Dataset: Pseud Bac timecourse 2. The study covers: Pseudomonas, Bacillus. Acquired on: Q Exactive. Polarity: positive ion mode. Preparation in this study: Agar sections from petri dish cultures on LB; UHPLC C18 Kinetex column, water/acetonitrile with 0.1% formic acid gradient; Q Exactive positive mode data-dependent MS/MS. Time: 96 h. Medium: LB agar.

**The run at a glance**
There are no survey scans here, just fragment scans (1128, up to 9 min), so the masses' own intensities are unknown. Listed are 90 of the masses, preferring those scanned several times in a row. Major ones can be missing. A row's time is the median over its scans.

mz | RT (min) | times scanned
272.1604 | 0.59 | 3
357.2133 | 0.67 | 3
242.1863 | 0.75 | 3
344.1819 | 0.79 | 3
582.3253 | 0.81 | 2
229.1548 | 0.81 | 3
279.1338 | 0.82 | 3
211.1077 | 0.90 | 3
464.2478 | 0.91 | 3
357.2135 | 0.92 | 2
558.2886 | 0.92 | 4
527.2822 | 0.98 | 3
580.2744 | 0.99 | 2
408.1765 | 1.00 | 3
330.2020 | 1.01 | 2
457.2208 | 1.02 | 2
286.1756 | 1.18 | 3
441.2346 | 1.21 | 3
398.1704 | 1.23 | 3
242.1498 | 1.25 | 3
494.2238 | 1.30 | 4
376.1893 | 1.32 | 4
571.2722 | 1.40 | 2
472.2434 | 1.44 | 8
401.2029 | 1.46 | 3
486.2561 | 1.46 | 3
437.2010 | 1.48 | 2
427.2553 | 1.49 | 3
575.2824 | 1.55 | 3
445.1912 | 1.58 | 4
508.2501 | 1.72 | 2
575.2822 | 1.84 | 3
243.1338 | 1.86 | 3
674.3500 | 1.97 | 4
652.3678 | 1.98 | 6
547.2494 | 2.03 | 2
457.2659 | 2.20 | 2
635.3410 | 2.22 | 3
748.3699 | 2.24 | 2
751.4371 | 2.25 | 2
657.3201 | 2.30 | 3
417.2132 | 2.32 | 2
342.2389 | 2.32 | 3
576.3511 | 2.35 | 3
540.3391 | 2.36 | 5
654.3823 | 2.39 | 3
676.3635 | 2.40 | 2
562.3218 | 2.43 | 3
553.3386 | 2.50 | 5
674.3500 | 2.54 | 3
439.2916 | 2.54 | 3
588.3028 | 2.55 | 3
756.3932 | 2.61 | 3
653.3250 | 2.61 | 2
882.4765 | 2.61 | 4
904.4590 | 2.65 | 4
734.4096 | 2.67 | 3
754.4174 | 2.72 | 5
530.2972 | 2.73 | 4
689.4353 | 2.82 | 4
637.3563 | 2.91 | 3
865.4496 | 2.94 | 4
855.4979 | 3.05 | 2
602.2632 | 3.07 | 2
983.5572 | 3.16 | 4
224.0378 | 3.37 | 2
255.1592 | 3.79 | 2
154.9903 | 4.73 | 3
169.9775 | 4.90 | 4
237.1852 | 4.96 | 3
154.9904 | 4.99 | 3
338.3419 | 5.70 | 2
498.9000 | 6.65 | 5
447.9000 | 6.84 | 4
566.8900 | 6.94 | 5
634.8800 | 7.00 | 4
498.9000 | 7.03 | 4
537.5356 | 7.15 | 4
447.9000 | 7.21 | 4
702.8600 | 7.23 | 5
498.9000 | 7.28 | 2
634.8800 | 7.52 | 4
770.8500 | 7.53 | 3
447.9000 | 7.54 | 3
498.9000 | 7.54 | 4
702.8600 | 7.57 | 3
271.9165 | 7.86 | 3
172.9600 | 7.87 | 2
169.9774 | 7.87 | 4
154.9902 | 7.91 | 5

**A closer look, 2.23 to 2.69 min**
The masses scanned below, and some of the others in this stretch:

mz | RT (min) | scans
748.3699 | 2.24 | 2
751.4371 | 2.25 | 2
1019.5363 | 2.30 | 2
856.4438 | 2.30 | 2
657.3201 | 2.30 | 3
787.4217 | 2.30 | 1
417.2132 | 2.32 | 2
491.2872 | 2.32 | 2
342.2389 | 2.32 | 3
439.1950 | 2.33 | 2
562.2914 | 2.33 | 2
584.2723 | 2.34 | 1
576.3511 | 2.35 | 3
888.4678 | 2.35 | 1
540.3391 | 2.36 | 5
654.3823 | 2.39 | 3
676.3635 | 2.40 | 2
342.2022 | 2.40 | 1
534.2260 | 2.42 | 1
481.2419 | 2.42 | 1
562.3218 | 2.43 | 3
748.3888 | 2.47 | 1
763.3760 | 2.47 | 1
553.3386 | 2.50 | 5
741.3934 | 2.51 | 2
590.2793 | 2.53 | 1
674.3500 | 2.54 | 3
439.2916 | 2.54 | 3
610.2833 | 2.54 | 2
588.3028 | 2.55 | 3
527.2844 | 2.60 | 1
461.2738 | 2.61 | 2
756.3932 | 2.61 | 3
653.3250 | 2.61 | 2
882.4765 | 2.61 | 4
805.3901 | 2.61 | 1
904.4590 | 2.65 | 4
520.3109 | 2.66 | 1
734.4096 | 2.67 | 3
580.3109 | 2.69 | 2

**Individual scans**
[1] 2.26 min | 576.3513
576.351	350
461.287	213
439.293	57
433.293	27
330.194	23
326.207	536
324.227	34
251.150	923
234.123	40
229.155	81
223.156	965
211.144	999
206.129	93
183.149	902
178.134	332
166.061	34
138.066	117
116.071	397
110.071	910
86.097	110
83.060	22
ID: Likely formula C28H45N7O6 ([M+H]+, ion C28H46N7O6+). Confidence 1.00. Likely class: Polypeptides.
Annotated peaks: 86.097: C5H12N+ | 110.071: C5H8N3+ | 116.071: C5H10NO2+ | 138.066: C6H8N3O+ | 178.134: C10H16N3+ | 183.149: C10H19N2O+ | 206.129: C11H16N3O+ | 211.144: C11H19N2O2+ | 223.156: C11H19N4O+ | 229.155: C11H21N2O3+ | 251.150: C12H19N4O2+ | 326.207: C16H28N3O4+ | 461.287: C23H37N6O4+ | 576.351: C28H46N7O6+ precursor

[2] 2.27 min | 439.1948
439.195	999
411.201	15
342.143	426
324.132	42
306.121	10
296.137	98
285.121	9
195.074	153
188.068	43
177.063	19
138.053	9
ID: Likely formula C21H28N4O5 ([M+Na]+, ion C21H28N4NaO5+). Confidence 1.00.
Chance of each structure for C21H28N4O5 [M+Na]+: NCC(=O)N1CCCC1C(=O)NC(Cc1ccccc1)C(=O)N1CCCC1C(=O)O (in silico) (0.16) | not listed (0.84)
Annotated peaks: 177.063: C7H10N2NaO2+ | 188.068: C9H11NNaO2+ | 195.074: C7H12N2NaO3+ | 296.137: C15H19N3NaO2+ | 324.132: C16H19N3NaO3+ | 342.143: C16H21N3NaO4+ | 439.195: C21H28N4NaO5+ precursor

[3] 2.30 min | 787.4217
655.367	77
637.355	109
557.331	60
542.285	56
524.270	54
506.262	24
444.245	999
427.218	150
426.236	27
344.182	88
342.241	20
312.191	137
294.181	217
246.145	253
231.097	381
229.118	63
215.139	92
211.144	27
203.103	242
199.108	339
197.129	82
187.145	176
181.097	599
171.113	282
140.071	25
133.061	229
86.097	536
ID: Likely formula C34H58N8O13 ([M+H]+, ion C34H59N8O13+). Confidence 0.93.
Annotated peaks: 86.097: C5H12N+ | 133.061: C4H9N2O3+ | 171.113: C8H15N2O2+ | 181.097: C9H13N2O2+ | 187.145: C9H19N2O2+ | 197.129: C10H17N2O2+ | 199.108: C9H15N2O3+ | 215.139: C10H19N2O3+ | 229.118: C10H17N2O4+ | 231.097: C9H15N2O5+ | 246.145: C10H20N3O4+ | 294.181: C15H24N3O3+ | 312.191: C15H26N3O4+ | 655.367: C30H51N6O10+

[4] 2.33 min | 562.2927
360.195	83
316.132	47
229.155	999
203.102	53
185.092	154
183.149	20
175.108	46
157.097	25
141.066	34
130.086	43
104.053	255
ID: Likely formula C24H43N5O8S ([M+H]+, ion C24H44N5O8S+). Confidence 0.91.
Annotated peaks: 104.053: C4H10NS+ | 130.086: C6H12NO2+ | 175.108: C7H15N2O3+ | 185.092: C8H13N2O3+ | 203.102: C8H15N2O4+ | 229.155: C11H21N2O3+ | 316.132: C13H22N3O4S+ | 360.195: C16H30N3O4S+

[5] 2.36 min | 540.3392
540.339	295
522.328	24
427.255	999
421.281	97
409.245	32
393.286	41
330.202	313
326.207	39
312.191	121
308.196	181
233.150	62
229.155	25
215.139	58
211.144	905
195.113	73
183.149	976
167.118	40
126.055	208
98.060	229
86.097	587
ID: Likely formula C26H45N5O7 ([M+H]+, ion C26H46N5O7+). Confidence 1.00. Likely class: Polypeptides.
Chance of each structure for C26H45N5O7 [M+H]+: CCC(C)C(N)C(=O)N1CCCC1C(=O)N1CCCC1C(=O)NC(CC(C)C)C(=O)NC(C(=O)O)C(C)O (0.46) | CCC(C)C(N)C(=O)N1CCCC1C(=O)N1CCCC1C(=O)NC(C(=O)NC(C(=O)O)C(C)O)C(C)CC (in silico) (0.04) | CC(C)CC(N)C(=O)N1CCCC1C(=O)N1CCCC1C(=O)NC(CC(C)C)C(=O)NC(C(=O)O)C(C)O (in silico) (0.03) | not listed (0.47)
Annotated peaks: 86.097: C5H12N+ | 98.060: C5H8NO+ | 126.055: C6H8NO2+ | 167.118: C9H15N2O+ | 183.149: C10H19N2O+ | 195.113: C10H15N2O2+ | 211.144: C11H19N2O2+ | 215.139: C10H19N2O3+ | 233.150: C10H21N2O4+ | 308.196: C16H26N3O3+ | 312.191: C15H26N3O4+ | 330.202: C15H28N3O5+ | 421.281: C22H37N4O4+ | 427.255: C20H35N4O6+ | 540.339: C26H46N5O7+ precursor

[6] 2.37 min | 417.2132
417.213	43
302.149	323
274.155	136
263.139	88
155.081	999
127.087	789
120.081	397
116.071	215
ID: Appears at about the same time as scan 2, and together they fit one molecule, C21H28N4O5, as [M+Na]+ there and [M+H]+ here. That would make the ion C21H29N4O5+.
Chance of each structure for C21H28N4O5 [M+H]+: NCC(=O)N1CCCC1C(=O)NC(Cc1ccccc1)C(=O)N1CCCC1C(=O)O (in silico) (0.21) | not listed (0.79)
Annotated peaks: 116.071: C5H10NO2+ | 120.081: C8H10N+ | 127.087: C6H11N2O+ | 155.081: C7H11N2O2+ | 263.139: C14H19N2O3+ | 274.155: C15H20N3O2+ | 302.149: C16H20N3O3+ | 417.213: C21H29N4O5+ precursor

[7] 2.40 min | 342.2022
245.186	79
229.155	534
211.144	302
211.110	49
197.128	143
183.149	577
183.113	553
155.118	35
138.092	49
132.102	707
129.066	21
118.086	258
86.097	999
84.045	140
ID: Likely formula C16H27N3O5 ([M+H]+, ion C16H28N3O5+). Confidence 0.77.
Annotated peaks: 84.045: C4H6NO+ | 86.097: C5H12N+ | 118.086: C5H12NO2+ | 132.102: C6H14NO2+ | 138.092: C8H12NO+ | 183.113: C9H15N2O2+ | 183.149: C10H19N2O+ | 197.128: C10H17N2O2+ | 211.144: C11H19N2O2+ | 229.155: C11H21N2O3+ | 245.186: C12H25N2O3+

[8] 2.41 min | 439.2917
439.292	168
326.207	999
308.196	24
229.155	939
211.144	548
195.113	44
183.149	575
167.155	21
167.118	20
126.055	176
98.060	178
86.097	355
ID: Likely formula C22H38N4O5 ([M+H]+, ion C22H39N4O5+). Confidence 0.97. Likely class: Polypeptides.
Chance of each structure for C22H38N4O5 [M+H]+: CC(C)CC(N)C(=O)N1CCCC1C(=O)N1CCCC1C(=O)NC(CC(C)C)C(=O)O (0.09) | CCC(C)C(N)C(=O)N1CCCC1C(=O)N1CCCC1C(=O)NC(CC(C)C)C(=O)O (in silico) (0.07) | CCC(C)C(NC(=O)C1CCCN1C(=O)C1CCCN1C(=O)C(N)CC(C)C)C(=O)O (in silico) (0.04) | CCC(C)C(N)C(=O)N1CCCC1C(=O)N1CCCC1C(=O)NC(C(=O)O)C(C)CC (in silico) (0.04) | not listed (0.76)
Annotated peaks: 86.097: C5H12N+ | 98.060: C5H8NO+ | 126.055: C6H8NO2+ | 183.149: C10H19N2O+ | 195.113: C10H15N2O2+ | 211.144: C11H19N2O2+ | 229.155: C11H21N2O3+ | 326.207: C16H28N3O4+ | 439.292: C22H39N4O5+ precursor

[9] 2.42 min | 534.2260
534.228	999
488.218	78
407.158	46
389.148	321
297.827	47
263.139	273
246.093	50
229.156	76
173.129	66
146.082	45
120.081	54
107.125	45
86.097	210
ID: By mass alone: 120.081 C8H10N+, 86.097 C5H12N+. Formula: undetermined. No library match.

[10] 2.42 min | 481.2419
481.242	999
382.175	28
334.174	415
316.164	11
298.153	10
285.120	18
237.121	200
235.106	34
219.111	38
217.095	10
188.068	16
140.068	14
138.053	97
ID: Likely formula C24H34N4O5 ([M+Na]+, ion C24H34N4NaO5+). Confidence 0.99.
Chance of each structure for C24H34N4O5 [M+Na]+: CC(C)C(N)C(=O)N1CCCC1C(=O)N1CCCC1C(=O)NC(Cc1ccccc1)C(=O)O (in silico) (0.22) | not listed (0.78)
Annotated peaks: 138.053: C5H9NNaO2+ | 219.111: C10H16N2NaO2+ | 235.106: C10H16N2NaO3+ | 237.121: C10H18N2NaO3+ | 334.174: C15H25N3NaO4+ | 481.242: C24H34N4NaO5+ precursor

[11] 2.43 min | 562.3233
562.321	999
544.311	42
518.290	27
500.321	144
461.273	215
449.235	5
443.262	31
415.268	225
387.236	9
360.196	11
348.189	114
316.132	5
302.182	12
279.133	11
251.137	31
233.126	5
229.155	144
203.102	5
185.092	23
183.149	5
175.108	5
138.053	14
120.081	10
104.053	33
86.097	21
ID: Appears at about the same time as scan 5, and together they fit one molecule, C26H45N5O7, as [M+H]+ there and [M+Na]+ here. Tentatively CCC(C)C(N)C(=O)N1CCCC1C(=O)N1CCCC1C(=O)NC(CC(C)C)C(=O)NC(C(=O)O)C(C)O or a related isomer (C26H45N5O7, [M+Na]+). Confidence 0.52. Likely class: Polypeptides.
Chance of each structure for C26H45N5O7 [M+Na]+: CCC(C)C(N)C(=O)N1CCCC1C(=O)N1CCCC1C(=O)NC(CC(C)C)C(=O)NC(C(=O)O)C(C)O (0.26) | CCC(C)C(N)C(=O)N1CCCC1C(=O)N1CCCC1C(=O)NC(C(=O)NC(C(=O)O)C(C)O)C(C)CC (in silico) (0.05) | CC(C)CC(N)C(=O)N1CCCC1C(=O)N1CCCC1C(=O)NC(CC(C)C)C(=O)NC(C(=O)O)C(C)O (in silico) (0.03) | CCC(C)C(NC(=O)C1CCCN1C(=O)C1CCCN1C(=O)C(N)CC(C)C)C(=O)NC(C(=O)O)C(C)O (in silico) (0.03) | not listed (0.63)
Annotated peaks: 86.097: C5H12N+ | 120.081: C8H10N+ | 138.053: C5H9NNaO2+ | 185.092: C8H13N2O3+ | 229.155: C11H21N2O3+ | 251.137: C11H20N2NaO3+ | 279.133: C14H19N2O4+ | 302.182: C12H24N5O4+ | 348.189: C16H27N3NaO4+ | 360.196: C24H26NO2+ | 443.262: C22H36N4NaO4+ | 461.273: C22H38N4NaO5+ | 500.321: C25H43N5NaO4+ | 544.311: C26H43N5NaO6+ | 562.321: C26H45N5NaO7+ precursor

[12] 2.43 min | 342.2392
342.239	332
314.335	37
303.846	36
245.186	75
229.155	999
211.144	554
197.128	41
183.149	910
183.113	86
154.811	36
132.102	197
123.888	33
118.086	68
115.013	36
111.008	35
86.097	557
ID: [M+H]+ of C17H31N3O4: diprotin A, CCC(C)C(N)C(=O)N1CCCC1C(=O)NC(C(=O)O)C(C)CC, or an isomer much like it. Confidence 0.96.
Chance of each structure for C17H31N3O4 [M+H]+: diprotin A, CCC(C)C(N)C(=O)N1CCCC1C(=O)NC(C(=O)O)C(C)CC (0.19) | Leu-Pro-Ile, CCC(C)C(NC(=O)C1CCCN1C(=O)C(N)CC(C)C)C(=O)O (0.07) | Ile-Pro-Leu, CCC(C)C(N)C(=O)N1CCCC1C(=O)NC(CC(C)C)C(=O)O (0.06) | Leu-Pro-Leu, CC(C)CC(N)C(=O)N1CCCC1C(=O)NC(CC(C)C)C(=O)O (0.05) | not listed (0.63)
Annotated peaks: 86.097: C5H12N+ | 118.086: C5H12NO2+ | 132.102: C6H14NO2+ | 183.113: C9H15N2O2+ | 183.149: C10H19N2O+ | 211.144: C11H19N2O2+ | 229.155: C11H21N2O3+ | 245.186: C12H25N2O3+ | 342.239: C17H32N3O4+ precursor

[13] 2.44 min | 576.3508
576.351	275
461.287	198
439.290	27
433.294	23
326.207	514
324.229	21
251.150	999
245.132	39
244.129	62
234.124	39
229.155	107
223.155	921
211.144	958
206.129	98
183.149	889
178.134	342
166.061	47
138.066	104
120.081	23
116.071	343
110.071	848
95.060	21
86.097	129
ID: Likely formula C28H45N7O6 ([M+H]+, ion C28H46N7O6+). Confidence 0.99. Likely class: Polypeptides.
Annotated peaks: 86.097: C5H12N+ | 110.071: C5H8N3+ | 116.071: C5H10NO2+ | 138.066: C6H8N3O+ | 166.061: C7H8N3O2+ | 178.134: C10H16N3+ | 183.149: C10H19N2O+ | 206.129: C11H16N3O+ | 211.144: C11H19N2O2+ | 223.155: C11H19N4O+ | 229.155: C11H21N2O3+ | 244.129: C10H18N3O4+ | 251.150: C12H19N4O2+ | 326.207: C16H28N3O4+ | 461.287: C23H37N6O4+ | 576.351: C28H46N7O6+ precursor

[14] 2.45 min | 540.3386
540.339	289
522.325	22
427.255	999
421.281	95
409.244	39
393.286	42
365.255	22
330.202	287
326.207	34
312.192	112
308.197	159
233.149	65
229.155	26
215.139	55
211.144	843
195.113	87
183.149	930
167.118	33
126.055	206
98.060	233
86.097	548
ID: Comes out with scan 11, and the two masses fit one molecule, C26H45N5O7, as [M+Na]+ there and [M+H]+ here. That would make the ion C26H46N5O7+.
Chance of each structure for C26H45N5O7 [M+H]+: CCC(C)C(N)C(=O)N1CCCC1C(=O)N1CCCC1C(=O)NC(CC(C)C)C(=O)NC(C(=O)O)C(C)O (0.46) | CCC(C)C(N)C(=O)N1CCCC1C(=O)N1CCCC1C(=O)NC(C(=O)NC(C(=O)O)C(C)O)C(C)CC (in silico) (0.04) | CC(C)CC(N)C(=O)N1CCCC1C(=O)N1CCCC1C(=O)NC(CC(C)C)C(=O)NC(C(=O)O)C(C)O (in silico) (0.03) | not listed (0.47)
Annotated peaks: 86.097: C5H12N+ | 98.060: C5H8NO+ | 126.055: C6H8NO2+ | 183.149: C10H19N2O+ | 195.113: C10H15N2O2+ | 211.144: C11H19N2O2+ | 215.139: C10H19N2O3+ | 233.149: C10H21N2O4+ | 308.197: C16H26N3O3+ | 312.192: C15H26N3O4+ | 330.202: C15H28N3O5+ | 421.281: C22H37N4O4+ | 427.255: C20H35N4O6+ | 540.339: C26H46N5O7+ precursor

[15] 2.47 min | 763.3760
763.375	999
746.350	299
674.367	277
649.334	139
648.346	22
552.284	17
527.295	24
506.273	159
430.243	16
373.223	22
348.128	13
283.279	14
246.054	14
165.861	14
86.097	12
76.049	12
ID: Likely formula C36H52N8O9 ([M+Na]+, ion C36H52N8NaO9+). Confidence 0.80.
Annotated peaks: 86.097: C5H12N+ | 648.346: C32H47N7NaO6+ | 674.367: C36H48N7O6+ | 746.350: C36H49N7NaO9+ | 763.375: C36H52N8NaO9+ precursor

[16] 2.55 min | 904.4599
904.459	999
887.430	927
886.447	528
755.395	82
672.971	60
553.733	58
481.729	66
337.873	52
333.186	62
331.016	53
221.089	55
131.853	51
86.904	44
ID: Likely formula C42H65N9O11S ([M+H]+, ion C42H66N9O11S+). A better scan would help confirm this. Confidence 0.70.
Annotated peaks: 886.447: C42H64N9O10S+ | 887.430: C42H63N8O11S+ | 904.459: C42H66N9O11S+ precursor

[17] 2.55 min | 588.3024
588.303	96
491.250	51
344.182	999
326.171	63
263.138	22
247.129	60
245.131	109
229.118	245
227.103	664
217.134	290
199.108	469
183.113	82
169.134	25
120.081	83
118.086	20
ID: Likely formula C29H41N5O8 ([M+H]+, ion C29H42N5O8+). Confidence 0.98.
Chance of each structure for C29H41N5O8 [M+H]+: CC(C)C(NC(=O)C(CCC(=O)O)NC(=O)C1CCCN1C(=O)C(Cc1ccccc1)NC(=O)C1CCCN1)C(=O)O (in silico) (0.18) | CC(C)C(NC(=O)C(CCC(=O)O)NC(=O)C1CCCN1C(=O)C1CCCN1C(=O)C(N)Cc1ccccc1)C(=O)O (in silico) (0.03) | not listed (0.79)
Annotated peaks: 120.081: C8H10N+ | 183.113: C9H15N2O2+ | 199.108: C9H15N2O3+ | 217.134: C13H17N2O+ | 227.103: C10H15N2O4+ | 229.118: C10H17N2O4+ | 247.129: C10H19N2O5+ | 326.171: C15H24N3O5+ | 344.182: C15H26N3O6+ | 491.250: C24H35N4O7+ | 588.303: C29H42N5O8+ precursor

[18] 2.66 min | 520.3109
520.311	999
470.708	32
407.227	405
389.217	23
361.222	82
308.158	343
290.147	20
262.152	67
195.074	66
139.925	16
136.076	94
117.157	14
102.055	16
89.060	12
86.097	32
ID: Likely formula C24H43N5O6 ([M+Na]+, ion C24H43N5NaO6+). Another ion of the same compound would help confirm this. Confidence 0.92.
Annotated peaks: 86.097: C5H12N+ | 136.076: C8H10NO+ | 195.074: C7H12N2NaO3+ | 361.222: C17H30N4NaO3+ | 389.217: C18H30N4NaO4+ | 407.227: C18H32N4NaO5+ | 520.311: C24H43N5NaO6+ precursor

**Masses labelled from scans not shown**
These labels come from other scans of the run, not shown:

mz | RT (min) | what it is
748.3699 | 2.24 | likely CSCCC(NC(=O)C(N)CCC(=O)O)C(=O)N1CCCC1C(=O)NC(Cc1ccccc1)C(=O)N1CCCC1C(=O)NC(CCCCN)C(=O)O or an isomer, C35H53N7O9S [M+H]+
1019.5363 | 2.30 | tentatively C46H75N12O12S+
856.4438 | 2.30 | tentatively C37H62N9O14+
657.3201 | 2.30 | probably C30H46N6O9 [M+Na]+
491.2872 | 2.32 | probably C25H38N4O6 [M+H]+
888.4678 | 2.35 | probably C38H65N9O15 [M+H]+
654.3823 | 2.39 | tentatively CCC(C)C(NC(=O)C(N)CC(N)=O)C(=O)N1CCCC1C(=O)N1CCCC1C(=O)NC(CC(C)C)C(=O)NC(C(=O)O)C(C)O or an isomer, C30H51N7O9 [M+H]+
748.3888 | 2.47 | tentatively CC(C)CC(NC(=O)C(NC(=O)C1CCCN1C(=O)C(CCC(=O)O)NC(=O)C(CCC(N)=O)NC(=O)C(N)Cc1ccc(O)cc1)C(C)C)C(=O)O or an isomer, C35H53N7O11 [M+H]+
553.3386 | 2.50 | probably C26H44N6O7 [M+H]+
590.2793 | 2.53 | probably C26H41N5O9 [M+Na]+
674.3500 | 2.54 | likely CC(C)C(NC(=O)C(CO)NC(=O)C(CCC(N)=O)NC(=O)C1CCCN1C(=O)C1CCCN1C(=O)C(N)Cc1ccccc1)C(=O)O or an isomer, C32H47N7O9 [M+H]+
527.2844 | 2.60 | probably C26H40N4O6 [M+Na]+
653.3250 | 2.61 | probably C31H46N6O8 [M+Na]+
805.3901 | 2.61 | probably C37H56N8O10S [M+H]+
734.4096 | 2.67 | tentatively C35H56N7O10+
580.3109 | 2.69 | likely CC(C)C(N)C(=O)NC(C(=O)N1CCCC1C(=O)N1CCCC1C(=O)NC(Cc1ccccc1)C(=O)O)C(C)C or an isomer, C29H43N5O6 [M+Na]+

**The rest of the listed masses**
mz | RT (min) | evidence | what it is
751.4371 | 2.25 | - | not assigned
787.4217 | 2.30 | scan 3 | probably C34H58N8O13 [M+H]+
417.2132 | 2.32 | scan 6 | probably C21H28N4O5 [M+H]+
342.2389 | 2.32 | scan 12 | diprotin A or an isomer, C17H31N3O4 [M+H]+
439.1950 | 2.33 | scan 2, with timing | probably [M+Na]+ of the molecule that gives 417.2132 (C21H28N4O5)
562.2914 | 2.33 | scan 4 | probably C24H43N5O8S [M+H]+
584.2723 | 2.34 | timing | probably [M+Na]+ of the molecule that gives 562.2914 (C24H43N5O8S)
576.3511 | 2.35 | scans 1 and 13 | probably C28H45N7O6 [M+H]+
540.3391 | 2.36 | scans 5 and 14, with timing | probably [M+H]+ of the molecule that gives 562.3218 (C26H45N5O7)
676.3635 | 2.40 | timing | probably [M+Na]+ of the molecule that gives 654.3823 (C30H51N7O9)
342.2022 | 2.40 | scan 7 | probably C16H27N3O5 [M+H]+
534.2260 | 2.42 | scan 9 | not assigned
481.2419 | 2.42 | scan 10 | probably C24H34N4O5 [M+Na]+
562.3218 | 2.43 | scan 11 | tentatively CCC(C)C(N)C(=O)N1CCCC1C(=O)N1CCCC1C(=O)NC(CC(C)C)C(=O)NC(C(=O)O)C(C)O or an isomer, C26H45N5O7 [M+Na]+
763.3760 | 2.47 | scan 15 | probably C36H52N8O9 [M+Na]+
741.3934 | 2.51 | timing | probably [M+H]+ of the molecule that gives 763.3760 (C36H52N8O9)
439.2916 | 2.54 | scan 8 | probably C22H38N4O5 [M+H]+
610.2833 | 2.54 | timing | probably [M+Na]+ of the molecule that gives 588.3028 (C29H41N5O8)
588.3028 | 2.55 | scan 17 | probably C29H41N5O8 [M+H]+
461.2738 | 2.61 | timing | probably [M+Na]+ of the molecule that gives 439.2916 (C22H38N4O5)
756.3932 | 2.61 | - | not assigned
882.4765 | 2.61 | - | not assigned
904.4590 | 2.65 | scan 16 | probably C42H65N9O11S [M+H]+
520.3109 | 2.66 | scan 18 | probably C24H43N5O6 [M+Na]+

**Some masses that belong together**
- At 2.32 min, 2 masses probably come from one molecule, C21H28N4O5: 417.2132 [M+H]+ and 439.1950 [M+Na]+.
- At 2.33 min, 2 masses probably come from one molecule, C24H43N5O8S: 562.2914 [M+H]+ and 584.2723 [M+Na]+.
- At 2.39 min, 2 masses probably come from one molecule, tentatively CCC(C)C(NC(=O)C(N)CC(N)=O)C(=O)N1CCCC1C(=O)N1CCCC1C(=O)NC(CC(C)C)C(=O)NC(C(=O)O)C(C)O or an isomer (C30H51N7O9): 654.3823 [M+H]+ and 676.3635 [M+Na]+.
- At 2.43 min, 2 masses probably come from one molecule, tentatively CCC(C)C(N)C(=O)N1CCCC1C(=O)N1CCCC1C(=O)NC(CC(C)C)C(=O)NC(C(=O)O)C(C)O or an isomer (C26H45N5O7): 562.3218 [M+Na]+ and 540.3391 [M+H]+.
- At 2.47 min, 2 masses probably come from one molecule, C36H52N8O9: 763.3760 [M+Na]+ and 741.3934 [M+H]+.
- At 2.54 min, 2 masses probably come from one molecule, C22H38N4O5: 439.2916 [M+H]+ and 461.2738 [M+Na]+.
- At 2.55 min, 2 masses probably come from one molecule, C29H41N5O8: 588.3028 [M+H]+ and 610.2833 [M+Na]+.